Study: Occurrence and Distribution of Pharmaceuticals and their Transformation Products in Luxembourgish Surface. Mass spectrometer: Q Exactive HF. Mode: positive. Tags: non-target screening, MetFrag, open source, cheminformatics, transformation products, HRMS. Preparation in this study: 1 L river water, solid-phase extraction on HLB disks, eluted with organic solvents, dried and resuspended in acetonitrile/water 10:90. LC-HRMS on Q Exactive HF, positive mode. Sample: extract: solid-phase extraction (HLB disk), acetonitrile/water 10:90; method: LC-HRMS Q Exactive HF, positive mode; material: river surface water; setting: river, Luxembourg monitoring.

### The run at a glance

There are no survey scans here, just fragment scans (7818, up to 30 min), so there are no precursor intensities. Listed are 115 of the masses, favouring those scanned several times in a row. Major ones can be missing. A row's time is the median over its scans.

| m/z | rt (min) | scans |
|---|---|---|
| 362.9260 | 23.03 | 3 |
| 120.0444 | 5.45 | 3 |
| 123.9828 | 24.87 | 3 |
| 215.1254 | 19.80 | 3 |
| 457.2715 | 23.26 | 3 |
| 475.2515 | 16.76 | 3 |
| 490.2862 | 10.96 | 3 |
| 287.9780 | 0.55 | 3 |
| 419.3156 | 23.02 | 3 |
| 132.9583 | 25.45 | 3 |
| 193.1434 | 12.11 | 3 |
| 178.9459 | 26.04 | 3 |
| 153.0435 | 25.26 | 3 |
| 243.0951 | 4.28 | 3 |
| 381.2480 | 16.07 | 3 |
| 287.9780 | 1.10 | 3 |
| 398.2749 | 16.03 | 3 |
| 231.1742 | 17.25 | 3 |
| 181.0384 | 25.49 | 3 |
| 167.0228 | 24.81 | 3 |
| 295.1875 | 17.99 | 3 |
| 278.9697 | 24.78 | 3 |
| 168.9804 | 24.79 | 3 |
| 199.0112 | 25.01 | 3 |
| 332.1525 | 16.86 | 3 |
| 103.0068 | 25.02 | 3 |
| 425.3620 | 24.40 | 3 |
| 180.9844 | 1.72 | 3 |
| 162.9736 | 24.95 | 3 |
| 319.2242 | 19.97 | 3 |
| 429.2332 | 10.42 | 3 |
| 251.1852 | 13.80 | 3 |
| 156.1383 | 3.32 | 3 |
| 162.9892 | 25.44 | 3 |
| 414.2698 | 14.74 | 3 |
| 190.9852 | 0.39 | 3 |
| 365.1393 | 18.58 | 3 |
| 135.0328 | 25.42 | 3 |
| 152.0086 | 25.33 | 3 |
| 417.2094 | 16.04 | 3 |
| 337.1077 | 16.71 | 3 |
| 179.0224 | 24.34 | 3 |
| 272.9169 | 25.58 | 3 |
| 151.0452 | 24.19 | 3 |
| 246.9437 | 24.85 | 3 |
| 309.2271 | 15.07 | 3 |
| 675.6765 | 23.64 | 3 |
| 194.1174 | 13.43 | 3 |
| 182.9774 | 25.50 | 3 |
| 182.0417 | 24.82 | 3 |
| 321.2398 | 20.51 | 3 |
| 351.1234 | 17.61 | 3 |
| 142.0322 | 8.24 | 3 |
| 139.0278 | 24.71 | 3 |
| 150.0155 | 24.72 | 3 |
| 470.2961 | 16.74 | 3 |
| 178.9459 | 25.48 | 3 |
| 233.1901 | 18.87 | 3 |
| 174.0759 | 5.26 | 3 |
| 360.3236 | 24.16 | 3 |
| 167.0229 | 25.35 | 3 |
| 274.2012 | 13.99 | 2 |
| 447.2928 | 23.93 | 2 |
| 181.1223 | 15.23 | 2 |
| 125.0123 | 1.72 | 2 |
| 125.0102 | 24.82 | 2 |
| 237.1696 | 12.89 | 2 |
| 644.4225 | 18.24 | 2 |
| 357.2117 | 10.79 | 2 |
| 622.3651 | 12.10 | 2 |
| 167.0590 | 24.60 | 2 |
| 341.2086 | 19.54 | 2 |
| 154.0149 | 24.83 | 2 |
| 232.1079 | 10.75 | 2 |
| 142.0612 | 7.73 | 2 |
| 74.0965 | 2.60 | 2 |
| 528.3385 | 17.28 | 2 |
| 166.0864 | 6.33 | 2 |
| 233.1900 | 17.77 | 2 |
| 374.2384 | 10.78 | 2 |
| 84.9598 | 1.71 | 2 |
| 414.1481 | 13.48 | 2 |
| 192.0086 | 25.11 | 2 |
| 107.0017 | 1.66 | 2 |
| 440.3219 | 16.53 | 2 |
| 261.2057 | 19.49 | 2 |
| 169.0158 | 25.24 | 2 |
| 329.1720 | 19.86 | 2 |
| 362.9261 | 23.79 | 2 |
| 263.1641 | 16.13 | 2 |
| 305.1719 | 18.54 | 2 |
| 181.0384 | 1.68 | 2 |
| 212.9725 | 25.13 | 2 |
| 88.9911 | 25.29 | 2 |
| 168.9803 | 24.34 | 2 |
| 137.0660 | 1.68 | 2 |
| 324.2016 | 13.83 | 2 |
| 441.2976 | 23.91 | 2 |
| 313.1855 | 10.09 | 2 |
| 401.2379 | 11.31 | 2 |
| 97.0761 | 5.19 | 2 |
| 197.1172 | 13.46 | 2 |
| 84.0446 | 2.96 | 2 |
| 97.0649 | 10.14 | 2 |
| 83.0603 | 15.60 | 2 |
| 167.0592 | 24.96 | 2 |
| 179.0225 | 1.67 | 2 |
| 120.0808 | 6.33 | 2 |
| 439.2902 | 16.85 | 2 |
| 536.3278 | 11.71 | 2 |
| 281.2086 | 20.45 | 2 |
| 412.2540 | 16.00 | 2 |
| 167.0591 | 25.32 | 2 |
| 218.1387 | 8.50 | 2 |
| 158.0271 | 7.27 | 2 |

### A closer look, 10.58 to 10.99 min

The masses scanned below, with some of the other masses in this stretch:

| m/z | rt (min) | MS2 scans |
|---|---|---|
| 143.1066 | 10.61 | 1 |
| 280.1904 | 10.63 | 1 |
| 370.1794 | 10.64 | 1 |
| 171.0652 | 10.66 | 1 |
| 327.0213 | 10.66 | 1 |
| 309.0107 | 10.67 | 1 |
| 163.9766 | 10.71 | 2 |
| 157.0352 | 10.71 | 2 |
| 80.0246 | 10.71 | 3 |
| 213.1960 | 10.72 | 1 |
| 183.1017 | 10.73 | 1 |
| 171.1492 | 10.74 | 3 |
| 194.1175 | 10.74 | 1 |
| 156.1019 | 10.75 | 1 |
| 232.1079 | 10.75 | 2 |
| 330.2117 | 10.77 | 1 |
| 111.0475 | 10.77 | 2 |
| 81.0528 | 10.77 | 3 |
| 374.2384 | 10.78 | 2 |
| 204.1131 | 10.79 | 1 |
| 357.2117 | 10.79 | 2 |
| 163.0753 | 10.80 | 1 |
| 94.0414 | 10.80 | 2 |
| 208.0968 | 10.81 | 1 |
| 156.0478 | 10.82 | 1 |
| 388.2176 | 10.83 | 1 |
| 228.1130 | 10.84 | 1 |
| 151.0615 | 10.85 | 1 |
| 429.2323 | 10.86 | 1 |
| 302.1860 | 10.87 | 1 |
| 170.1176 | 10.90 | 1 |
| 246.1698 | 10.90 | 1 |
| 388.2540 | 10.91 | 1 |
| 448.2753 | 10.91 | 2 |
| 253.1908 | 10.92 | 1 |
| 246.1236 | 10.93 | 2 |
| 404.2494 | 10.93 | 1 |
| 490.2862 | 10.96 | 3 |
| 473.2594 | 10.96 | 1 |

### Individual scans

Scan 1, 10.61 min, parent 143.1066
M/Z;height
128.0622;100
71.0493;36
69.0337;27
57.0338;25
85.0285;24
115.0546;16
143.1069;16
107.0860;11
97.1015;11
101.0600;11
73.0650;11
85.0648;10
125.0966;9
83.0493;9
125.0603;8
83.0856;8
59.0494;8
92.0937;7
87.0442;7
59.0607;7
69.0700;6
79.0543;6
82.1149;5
Ion C8H15O2+, likely [M+H]+ of C8H14O2; structure open. Estimated probability 0.88.
Peak assignments:
- 57.0338 C3H5O+ (C5H10O lost)
- 59.0494 C3H7O+ (C5H8O lost)
- 69.0337 C4H5O+ (C4H10O lost)
- 69.0700 C5H9+ (C3H6O2 lost)
- 71.0493 C4H7O+ (C4H8O lost)
- 73.0650 C4H9O+ (C4H6O lost)
- 79.0543 C6H7+
- 83.0493 C5H7O+ (C3H8O lost)
- 83.0856 C6H11+ (C2H4O2 lost)
- 85.0285 C4H5O2+ (C4H10 lost)
- 85.0648 C5H9O+ (C3H6O lost)
- 87.0442 C4H7O2+ (C4H8 lost)
- 97.1015 C7H13+ (CH2O2 lost)
- 101.0600 C5H9O2+ (C3H6 lost)
- 107.0860 C8H11+ (2 H2O lost)
- 125.0966 C8H13O+ (H2O lost)
- 143.1069 C8H15O2+ precursor

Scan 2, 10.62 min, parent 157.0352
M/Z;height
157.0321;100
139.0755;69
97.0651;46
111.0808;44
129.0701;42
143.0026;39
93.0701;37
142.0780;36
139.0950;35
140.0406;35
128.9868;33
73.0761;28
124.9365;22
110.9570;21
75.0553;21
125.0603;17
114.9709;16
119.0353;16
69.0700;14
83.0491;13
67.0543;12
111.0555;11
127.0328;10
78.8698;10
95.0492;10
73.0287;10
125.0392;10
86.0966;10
Low-mass fragments fit 119.0353 C5H3N4+, 83.0491 C5H7O+.

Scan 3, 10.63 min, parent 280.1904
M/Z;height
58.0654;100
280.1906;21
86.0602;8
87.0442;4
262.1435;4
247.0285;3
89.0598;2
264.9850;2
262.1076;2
[M+H]+ of C16H25NO3; a weak lead is Axomadol, COc1cccc(C2(O)CC(O)CCC2CN(C)C)c1 or something close to it. Estimated probability 0.53.
Peak assignments:
- 58.0654 C3H8N+
- 86.0602 C4H8NO+ (C12H18O2 lost)
- 87.0442 C4H7O2+ (C12H19NO lost)
- 280.1906 C16H26NO3+ precursor
Candidates for C16H25NO3 [M+H]+, with the chance of each:
- 0.22 Axomadol, COc1cccc(C2(O)CC(O)CCC2CN(C)C)c1
- 0.78 none of these

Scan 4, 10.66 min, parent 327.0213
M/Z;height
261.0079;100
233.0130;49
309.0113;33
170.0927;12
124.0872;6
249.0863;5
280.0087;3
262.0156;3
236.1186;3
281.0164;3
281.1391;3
[M+H]+ of C11H10N4O4S2; best candidate, uncertain: Hirudonucleodisulfide b, CSc1c(C(O)CO)sc2nc3[nH]c(=O)[nH]c(=O)c3nc12. Estimated probability 0.62. Likely class: Pteridines and derivatives. A better scan would help confirm this.
Peak assignments:
- 233.0130 C9H5N4O2S+ (C2H6O2S lost)
- 309.0113 C11H9N4O3S2+ (H2O lost)
Candidates for C11H10N4O4S2 [M+H]+, with the chance of each:
- 0.62 Hirudonucleodisulfide b, CSc1c(C(O)CO)sc2nc3[nH]c(=O)[nH]c(=O)c3nc12
- 0.38 none of these

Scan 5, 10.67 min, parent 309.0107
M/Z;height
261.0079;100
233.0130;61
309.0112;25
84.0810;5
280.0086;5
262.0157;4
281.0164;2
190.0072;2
Elutes with scan 4, and the two masses fit one molecule, C11H10N4O4S2, as [M+H]+ there and [M+H-H2O]+ here. The ion is then C11H9N4O3S2+.
Peak assignments:
- 233.0130 C9H5N4O2S+ (C2H4OS lost)
- 309.0112 C11H9N4O3S2+ precursor

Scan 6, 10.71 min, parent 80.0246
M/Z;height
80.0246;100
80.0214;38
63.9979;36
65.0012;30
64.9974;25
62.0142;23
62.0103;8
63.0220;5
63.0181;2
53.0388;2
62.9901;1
Ion formula C2H7OS+; adduct and structure open. What was isolated is the M+1 isotope of that ion.

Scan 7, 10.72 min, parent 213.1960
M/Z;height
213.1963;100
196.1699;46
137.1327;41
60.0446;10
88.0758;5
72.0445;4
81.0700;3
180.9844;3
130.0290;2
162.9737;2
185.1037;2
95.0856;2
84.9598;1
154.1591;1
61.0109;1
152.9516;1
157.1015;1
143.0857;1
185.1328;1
Ion formula C12H25N2O+; adduct and structure open. Estimated probability 0.99.
Peak assignments:
- 60.0446 C2H6NO+ (C10H19N lost)
- 72.0445 C3H6NO+ (C9H19N lost)
- 81.0700 C6H9+ (C6H16N2O lost)
- 88.0758 C4H10NO+ (C8H15N lost)
- 137.1327 C10H17+ (C2H8N2O lost)
- 196.1699 C12H22NO+ (NH3 lost)
- 213.1963 C12H25N2O+ precursor

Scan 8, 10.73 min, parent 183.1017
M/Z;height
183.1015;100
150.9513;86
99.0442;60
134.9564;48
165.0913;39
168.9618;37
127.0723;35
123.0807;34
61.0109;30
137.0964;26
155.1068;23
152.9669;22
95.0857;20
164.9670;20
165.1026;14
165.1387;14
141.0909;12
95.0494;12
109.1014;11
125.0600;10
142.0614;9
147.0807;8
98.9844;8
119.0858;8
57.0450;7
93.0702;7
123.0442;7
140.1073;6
Tentative composition C10H15O3+.

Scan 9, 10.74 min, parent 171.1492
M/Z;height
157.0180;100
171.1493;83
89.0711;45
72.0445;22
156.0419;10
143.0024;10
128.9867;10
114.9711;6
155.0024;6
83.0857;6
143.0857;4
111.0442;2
Tentative composition C9H19N2O+.

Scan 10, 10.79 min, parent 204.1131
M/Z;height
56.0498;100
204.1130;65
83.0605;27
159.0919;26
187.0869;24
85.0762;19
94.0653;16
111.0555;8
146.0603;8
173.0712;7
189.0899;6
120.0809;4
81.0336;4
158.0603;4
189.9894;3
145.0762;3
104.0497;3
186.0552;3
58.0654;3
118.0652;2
Level 2: 4-Aminoantipyrine | C11H13N3O | [M+H]+ | Cc1c(N)c(=O)n(-c2ccccc2)n1C. Belongs to Azoles.
Peak assignments:
- 56.0498 C3H6N+ (C8H8N2O lost)
- 58.0654 C3H8N+ (C8H6N2O lost)
- 83.0605 C4H7N2+ (C7H7NO lost)
- 85.0762 C4H9N2+ (C7H5NO lost)
- 94.0653 C6H8N+ (C5H6N2O lost)
- 104.0497 C7H6N+ (C4H8N2O lost)
- 111.0555 C5H7N2O+ (C6H7N lost)
- 118.0652 C8H8N+ (C3H6N2O lost)
- 145.0762 C9H9N2+ (C2H5NO lost)
- 146.0603 C9H8NO+ (C2H6N2 lost)
- 158.0603 C10H8NO+ (CH6N2 lost)
- 159.0919 C10H11N2+ (CH3NO lost)
- 173.0712 C10H9N2O+ (CH5N lost)
- 187.0869 C11H11N2O+ (NH3 lost)
- 204.1130 C11H14N3O+ precursor

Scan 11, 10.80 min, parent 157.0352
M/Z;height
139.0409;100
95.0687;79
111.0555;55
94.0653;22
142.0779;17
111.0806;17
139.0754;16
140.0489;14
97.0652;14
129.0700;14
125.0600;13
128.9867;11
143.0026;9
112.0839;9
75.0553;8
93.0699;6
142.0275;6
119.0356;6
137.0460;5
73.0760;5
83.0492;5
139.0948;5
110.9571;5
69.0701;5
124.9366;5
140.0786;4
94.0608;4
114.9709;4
Tentative composition C4H13O2S2+. Another ion of the same compound would help confirm this.

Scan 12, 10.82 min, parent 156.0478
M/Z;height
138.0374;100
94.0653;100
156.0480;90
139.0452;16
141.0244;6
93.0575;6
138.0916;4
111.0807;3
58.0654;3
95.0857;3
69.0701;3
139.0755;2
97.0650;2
Ion C7H10NOS+, likely [M+H]+ of C7H9NOS; structure open. Estimated probability 0.88.
Peak assignments:
- 94.0653 C6H8N+ (CH2OS lost)
- 138.0374 C7H8NS+ (H2O lost)
- 139.0452 C7H9NS+•
- 156.0480 C7H10NOS+ precursor
Candidates for C7H9NOS [M+H]+, with the chance of each:
- 0.34 N-(2-methylsulfanylphenyl)hydroxylamine, CSc1ccccc1NO
- 0.04 2-methylsulfinylaniline, CS(=O)c1ccccc1N
- 0.62 none of these

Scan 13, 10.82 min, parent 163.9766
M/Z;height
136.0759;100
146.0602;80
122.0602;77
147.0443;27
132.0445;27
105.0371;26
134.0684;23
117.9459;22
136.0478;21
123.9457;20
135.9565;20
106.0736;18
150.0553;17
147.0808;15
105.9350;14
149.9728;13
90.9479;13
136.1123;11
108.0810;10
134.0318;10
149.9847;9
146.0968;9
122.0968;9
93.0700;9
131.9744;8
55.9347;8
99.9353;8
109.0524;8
Likely inorganic or metal-containing ion. A better scan would help confirm this. Estimated probability 0.78.

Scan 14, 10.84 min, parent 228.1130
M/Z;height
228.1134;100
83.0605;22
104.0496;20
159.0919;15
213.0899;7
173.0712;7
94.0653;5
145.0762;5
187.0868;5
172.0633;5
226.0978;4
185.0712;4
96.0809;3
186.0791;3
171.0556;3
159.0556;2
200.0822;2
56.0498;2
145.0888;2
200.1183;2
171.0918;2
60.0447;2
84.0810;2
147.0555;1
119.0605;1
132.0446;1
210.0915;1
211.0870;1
Ion formula C13H14N3O+; adduct and structure open. Estimated probability 1.00.
Peak assignments:
- 56.0498 C3H6N+ (C10H8N2O lost)
- 60.0447 C2H6NO+ (C11H8N2 lost)
- 83.0605 C4H7N2+ (C9H7NO lost)
- 84.0810 C5H10N+ (C8H4N2O lost)
- 94.0653 C6H8N+ (C7H6N2O lost)
- 96.0809 C6H10N+ (C7H4N2O lost)
- 104.0496 C7H6N+ (C6H8N2O lost)
- 119.0605 C7H7N2+ (C6H7NO lost)
- 132.0446 C8H6NO+ (C5H8N2 lost)
- 145.0762 C9H9N2+ (C4H5NO lost)
- 147.0555 C8H7N2O+ (C5H7N lost)
- 159.0556 C9H7N2O+ (C4H7N lost)
- 159.0919 C10H11N2+ (C3H3NO lost)
- 171.0556 C10H7N2O+ (C3H7N lost)
- 171.0918 C11H11N2+ (C2H3NO lost)
- 172.0633 C10H8N2O+•
- 173.0712 C10H9N2O+ (C3H5N lost)
- 185.0712 C11H9N2O+ (C2H5N lost)
- 186.0791 C11H10N2O+•
- 187.0868 C11H11N2O+ (C2H3N lost)
- 200.0822 C11H10N3O+ (C2H4 lost)
- 200.1183 C12H14N3+ (CO lost)
- 211.0870 C13H11N2O+ (NH3 lost)
- 213.0899 C12H11N3O+•
- 228.1134 C13H14N3O+ precursor

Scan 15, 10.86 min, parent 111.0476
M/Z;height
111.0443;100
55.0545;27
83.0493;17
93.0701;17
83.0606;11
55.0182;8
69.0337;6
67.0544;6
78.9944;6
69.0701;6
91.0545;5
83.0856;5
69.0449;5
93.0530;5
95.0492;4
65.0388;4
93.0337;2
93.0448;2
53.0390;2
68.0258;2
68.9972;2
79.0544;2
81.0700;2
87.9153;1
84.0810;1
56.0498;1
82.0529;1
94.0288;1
No annotation.

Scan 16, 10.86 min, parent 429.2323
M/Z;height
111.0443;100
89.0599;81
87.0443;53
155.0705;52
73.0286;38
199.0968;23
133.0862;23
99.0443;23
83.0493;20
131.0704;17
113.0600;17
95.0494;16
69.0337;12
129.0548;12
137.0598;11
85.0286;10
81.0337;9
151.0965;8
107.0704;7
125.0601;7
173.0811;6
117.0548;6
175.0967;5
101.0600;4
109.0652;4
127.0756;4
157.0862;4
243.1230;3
Ion C18H37O11+, likely [M+H]+ of C18H36O11; structure open. Estimated probability 0.82. Likely class: Organooxygen compounds.
Peak assignments:
- 69.0337 C4H5O+
- 73.0286 C3H5O2+
- 81.0337 C5H5O+
- 83.0493 C5H7O+
- 85.0286 C4H5O2+
- 87.0443 C4H7O2+
- 89.0599 C4H9O2+
- 95.0494 C6H7O+
- 99.0443 C5H7O2+
- 101.0600 C5H9O2+
- 107.0704 C4H11O3+
- 111.0443 C6H7O2+
- 113.0600 C6H9O2+
- 117.0548 C5H9O3+
- 125.0601 C7H9O2+
- 129.0548 C6H9O3+
- 131.0704 C6H11O3+
- 133.0862 C6H13O3+
- 137.0598 C8H9O2+
- 151.0965 C6H15O4+
- 155.0705 C8H11O3+
- 173.0811 C8H13O4+
- 175.0967 C8H15O4+
- 199.0968 C10H15O4+

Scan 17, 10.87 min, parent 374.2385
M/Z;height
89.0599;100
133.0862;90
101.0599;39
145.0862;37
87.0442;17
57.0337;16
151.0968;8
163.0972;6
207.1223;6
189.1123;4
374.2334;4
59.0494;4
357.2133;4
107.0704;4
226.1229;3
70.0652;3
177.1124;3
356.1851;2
[M+NH4]+ of C15H32O9; a weak lead is 1,3-bis[2-[2-(2-hydroxyethoxy)ethoxy]ethoxy]propan-2-ol, OCCOCCOCCOCC(O)COCCOCCOCCO or something close to it. Estimated probability 0.51. Likely class: Glycerolipids.
Peak assignments:
- 57.0337 C3H5O+
- 87.0442 C4H7O2+
- 89.0599 C4H9O2+
- 101.0599 C5H9O2+
- 133.0862 C6H13O3+
- 145.0862 C7H13O3+
- 151.0968 C6H15O4+
- 163.0972 C7H15O4+
- 189.1123 C9H17O4+
Candidates for C15H32O9 [M+NH4]+, with the chance of each:
- 0.32 1,3-bis[2-[2-(2-hydroxyethoxy)ethoxy]ethoxy]propan-2-ol, OCCOCCOCCOCC(O)COCCOCCOCCO
- 0.07 OCCOCCOCC(COCCOCCO)OCCOCCO
- 0.04 OCCOCCOCCOCCOCCOCCOCC(O)CO
- 0.57 none of these

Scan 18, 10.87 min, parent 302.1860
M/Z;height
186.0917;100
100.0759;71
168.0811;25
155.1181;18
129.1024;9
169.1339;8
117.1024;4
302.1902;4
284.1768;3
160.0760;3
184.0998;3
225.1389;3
Ion C17H24N3O2+, likely [M+H]+ of C17H23N3O2; structure open. Estimated probability 0.83.
Peak assignments:
- 100.0759 C5H10NO+
- 129.1024 C6H13N2O+ (C11H11NO lost)
- 155.1181 C8H15N2O+ (C9H9NO lost)
- 168.0811 C12H10N+ (C5H14N2O2 lost)
- 169.1339 C9H17N2O+ (C8H7NO lost)
- 186.0917 C12H12NO+ (C5H12N2O lost)
- 302.1902 C17H24N3O2+ precursor

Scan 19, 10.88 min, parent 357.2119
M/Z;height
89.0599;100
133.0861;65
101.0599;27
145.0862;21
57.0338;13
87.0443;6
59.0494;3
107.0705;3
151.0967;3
Comes out with scan 17, and the two masses fit one molecule, C15H32O9, as [M+NH4]+ there and [M+H]+ here. That would make the ion C15H33O9+.
Peak assignments:
- 57.0338 C3H5O+
- 87.0443 C4H7O2+
- 89.0599 C4H9O2+
- 101.0599 C5H9O2+
- 133.0861 C6H13O3+
- 145.0862 C7H13O3+
Candidates for C15H32O9 [M+H]+, with the chance of each:
- 0.10 1,3-bis[2-[2-(2-hydroxyethoxy)ethoxy]ethoxy]propan-2-ol, OCCOCCOCCOCC(O)COCCOCCOCCO
- 0.07 OCCOCCOCCOCCOCC(O)COCCOCCO (in silico)
- 0.83 none of these

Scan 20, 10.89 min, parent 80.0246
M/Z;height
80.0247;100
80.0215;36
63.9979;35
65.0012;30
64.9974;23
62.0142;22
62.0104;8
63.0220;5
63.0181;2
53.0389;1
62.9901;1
Ion formula C2H7OS+; adduct and structure open. What was isolated is the M+1 isotope of that ion.

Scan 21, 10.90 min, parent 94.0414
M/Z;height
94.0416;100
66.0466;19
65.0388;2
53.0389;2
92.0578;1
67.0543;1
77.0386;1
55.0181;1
Precursor loses CO to 66.0466. Low-mass fragments fit 65.0388 C5H5+, 53.0389 C4H5+.

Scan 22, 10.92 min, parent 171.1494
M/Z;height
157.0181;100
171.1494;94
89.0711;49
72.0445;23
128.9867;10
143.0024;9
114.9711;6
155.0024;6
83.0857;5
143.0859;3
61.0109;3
Tentative composition C9H19N2O+.

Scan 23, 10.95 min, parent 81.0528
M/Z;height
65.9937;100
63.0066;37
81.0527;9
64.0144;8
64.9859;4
Tentative composition C5H6N+. What was isolated is the M+1 isotope of that ion.

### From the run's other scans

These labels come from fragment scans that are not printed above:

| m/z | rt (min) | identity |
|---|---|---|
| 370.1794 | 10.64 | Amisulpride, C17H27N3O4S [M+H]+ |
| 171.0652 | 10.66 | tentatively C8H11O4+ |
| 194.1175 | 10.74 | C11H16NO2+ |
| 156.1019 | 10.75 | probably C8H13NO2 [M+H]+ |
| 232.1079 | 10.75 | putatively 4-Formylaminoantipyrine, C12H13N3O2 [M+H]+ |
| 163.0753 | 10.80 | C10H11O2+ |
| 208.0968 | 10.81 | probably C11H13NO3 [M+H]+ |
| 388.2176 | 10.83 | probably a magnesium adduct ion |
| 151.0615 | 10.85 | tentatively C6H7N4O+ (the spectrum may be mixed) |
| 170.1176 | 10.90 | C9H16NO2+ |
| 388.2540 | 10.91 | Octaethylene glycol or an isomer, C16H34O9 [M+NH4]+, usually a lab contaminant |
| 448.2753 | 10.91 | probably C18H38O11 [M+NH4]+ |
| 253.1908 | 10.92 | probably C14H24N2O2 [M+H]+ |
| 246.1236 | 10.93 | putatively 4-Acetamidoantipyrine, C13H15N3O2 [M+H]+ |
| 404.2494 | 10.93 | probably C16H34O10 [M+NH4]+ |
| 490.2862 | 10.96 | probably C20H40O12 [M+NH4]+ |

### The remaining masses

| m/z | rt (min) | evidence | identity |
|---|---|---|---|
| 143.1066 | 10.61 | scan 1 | probably C8H14O2 [M+H]+ |
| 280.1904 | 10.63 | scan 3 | tentatively Axomadol or an isomer, C16H25NO3 [M+H]+ |
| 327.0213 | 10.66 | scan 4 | tentatively Hirudonucleodisulfide b, C11H10N4O4S2 [M+H]+ |
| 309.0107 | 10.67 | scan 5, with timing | probably [M+H-H2O]+ of the molecule that gives 327.0213 (tentatively Hirudonucleodisulfide b) |
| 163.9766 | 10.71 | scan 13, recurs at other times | probably an inorganic or metal-containing ion (perhaps background, or a peak's tail) |
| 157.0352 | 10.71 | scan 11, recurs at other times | tentatively C4H13O2S2+ (perhaps background, or a peak's tail) |
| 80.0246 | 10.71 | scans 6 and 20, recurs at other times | perhaps an isotope peak of C2H7OS+ (perhaps background, or a peak's tail) |
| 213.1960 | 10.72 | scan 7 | C12H25N2O+ |
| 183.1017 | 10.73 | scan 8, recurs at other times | tentatively C10H15O3+ (perhaps background, or a peak's tail) |
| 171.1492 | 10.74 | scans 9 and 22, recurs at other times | tentatively C9H19N2O+ (perhaps background, or a peak's tail) |
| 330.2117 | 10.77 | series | likely an ethoxylated polymer, one of a series with steps of C2H4O |
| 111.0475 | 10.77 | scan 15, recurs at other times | no label (perhaps background, or a peak's tail) |
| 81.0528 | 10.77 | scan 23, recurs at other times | perhaps an isotope peak of C5H6N+ (perhaps background, or a peak's tail) |
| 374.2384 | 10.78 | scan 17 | tentatively 1,3-bis[2-[2-(2-hydroxyethoxy)ethoxy]ethoxy]propan-2-ol or an isomer, C15H32O9 [M+NH4]+, usually a lab contaminant |
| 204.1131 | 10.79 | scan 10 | putatively 4-Aminoantipyrine, C11H13N3O [M+H]+ |
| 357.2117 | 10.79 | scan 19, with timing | probably [M+H]+ of the molecule that gives 374.2384 (C15H32O9), usually a lab contaminant |
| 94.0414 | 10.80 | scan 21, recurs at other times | no label (perhaps background, or a peak's tail) |
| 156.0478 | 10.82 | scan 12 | probably C7H9NOS [M+H]+ |
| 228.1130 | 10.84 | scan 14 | C13H14N3O+ |
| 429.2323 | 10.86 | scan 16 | probably C18H36O11 [M+H]+ |
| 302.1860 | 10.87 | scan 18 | probably C17H23N3O2 [M+H]+ |
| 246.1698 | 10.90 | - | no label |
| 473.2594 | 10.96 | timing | probably [M+H]+ of the molecule that gives 490.2862 (C20H40O12) |

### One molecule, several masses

- At 10.66 min, 2 masses probably come from one molecule, tentatively Hirudonucleodisulfide b (C11H10N4O4S2): 327.0213 [M+H]+ and 309.0107 [M+H-H2O]+.
- At 10.78 min, 2 masses probably come from one molecule, tentatively 1,3-bis[2-[2-(2-hydroxyethoxy)ethoxy]ethoxy]propan-2-ol or an isomer (C15H32O9), usually a lab contaminant: 374.2384 [M+NH4]+ and 357.2117 [M+H]+.
- At 10.96 min, 2 masses probably come from one molecule, C20H40O12: 490.2862 [M+NH4]+ and 473.2594 [M+H]+.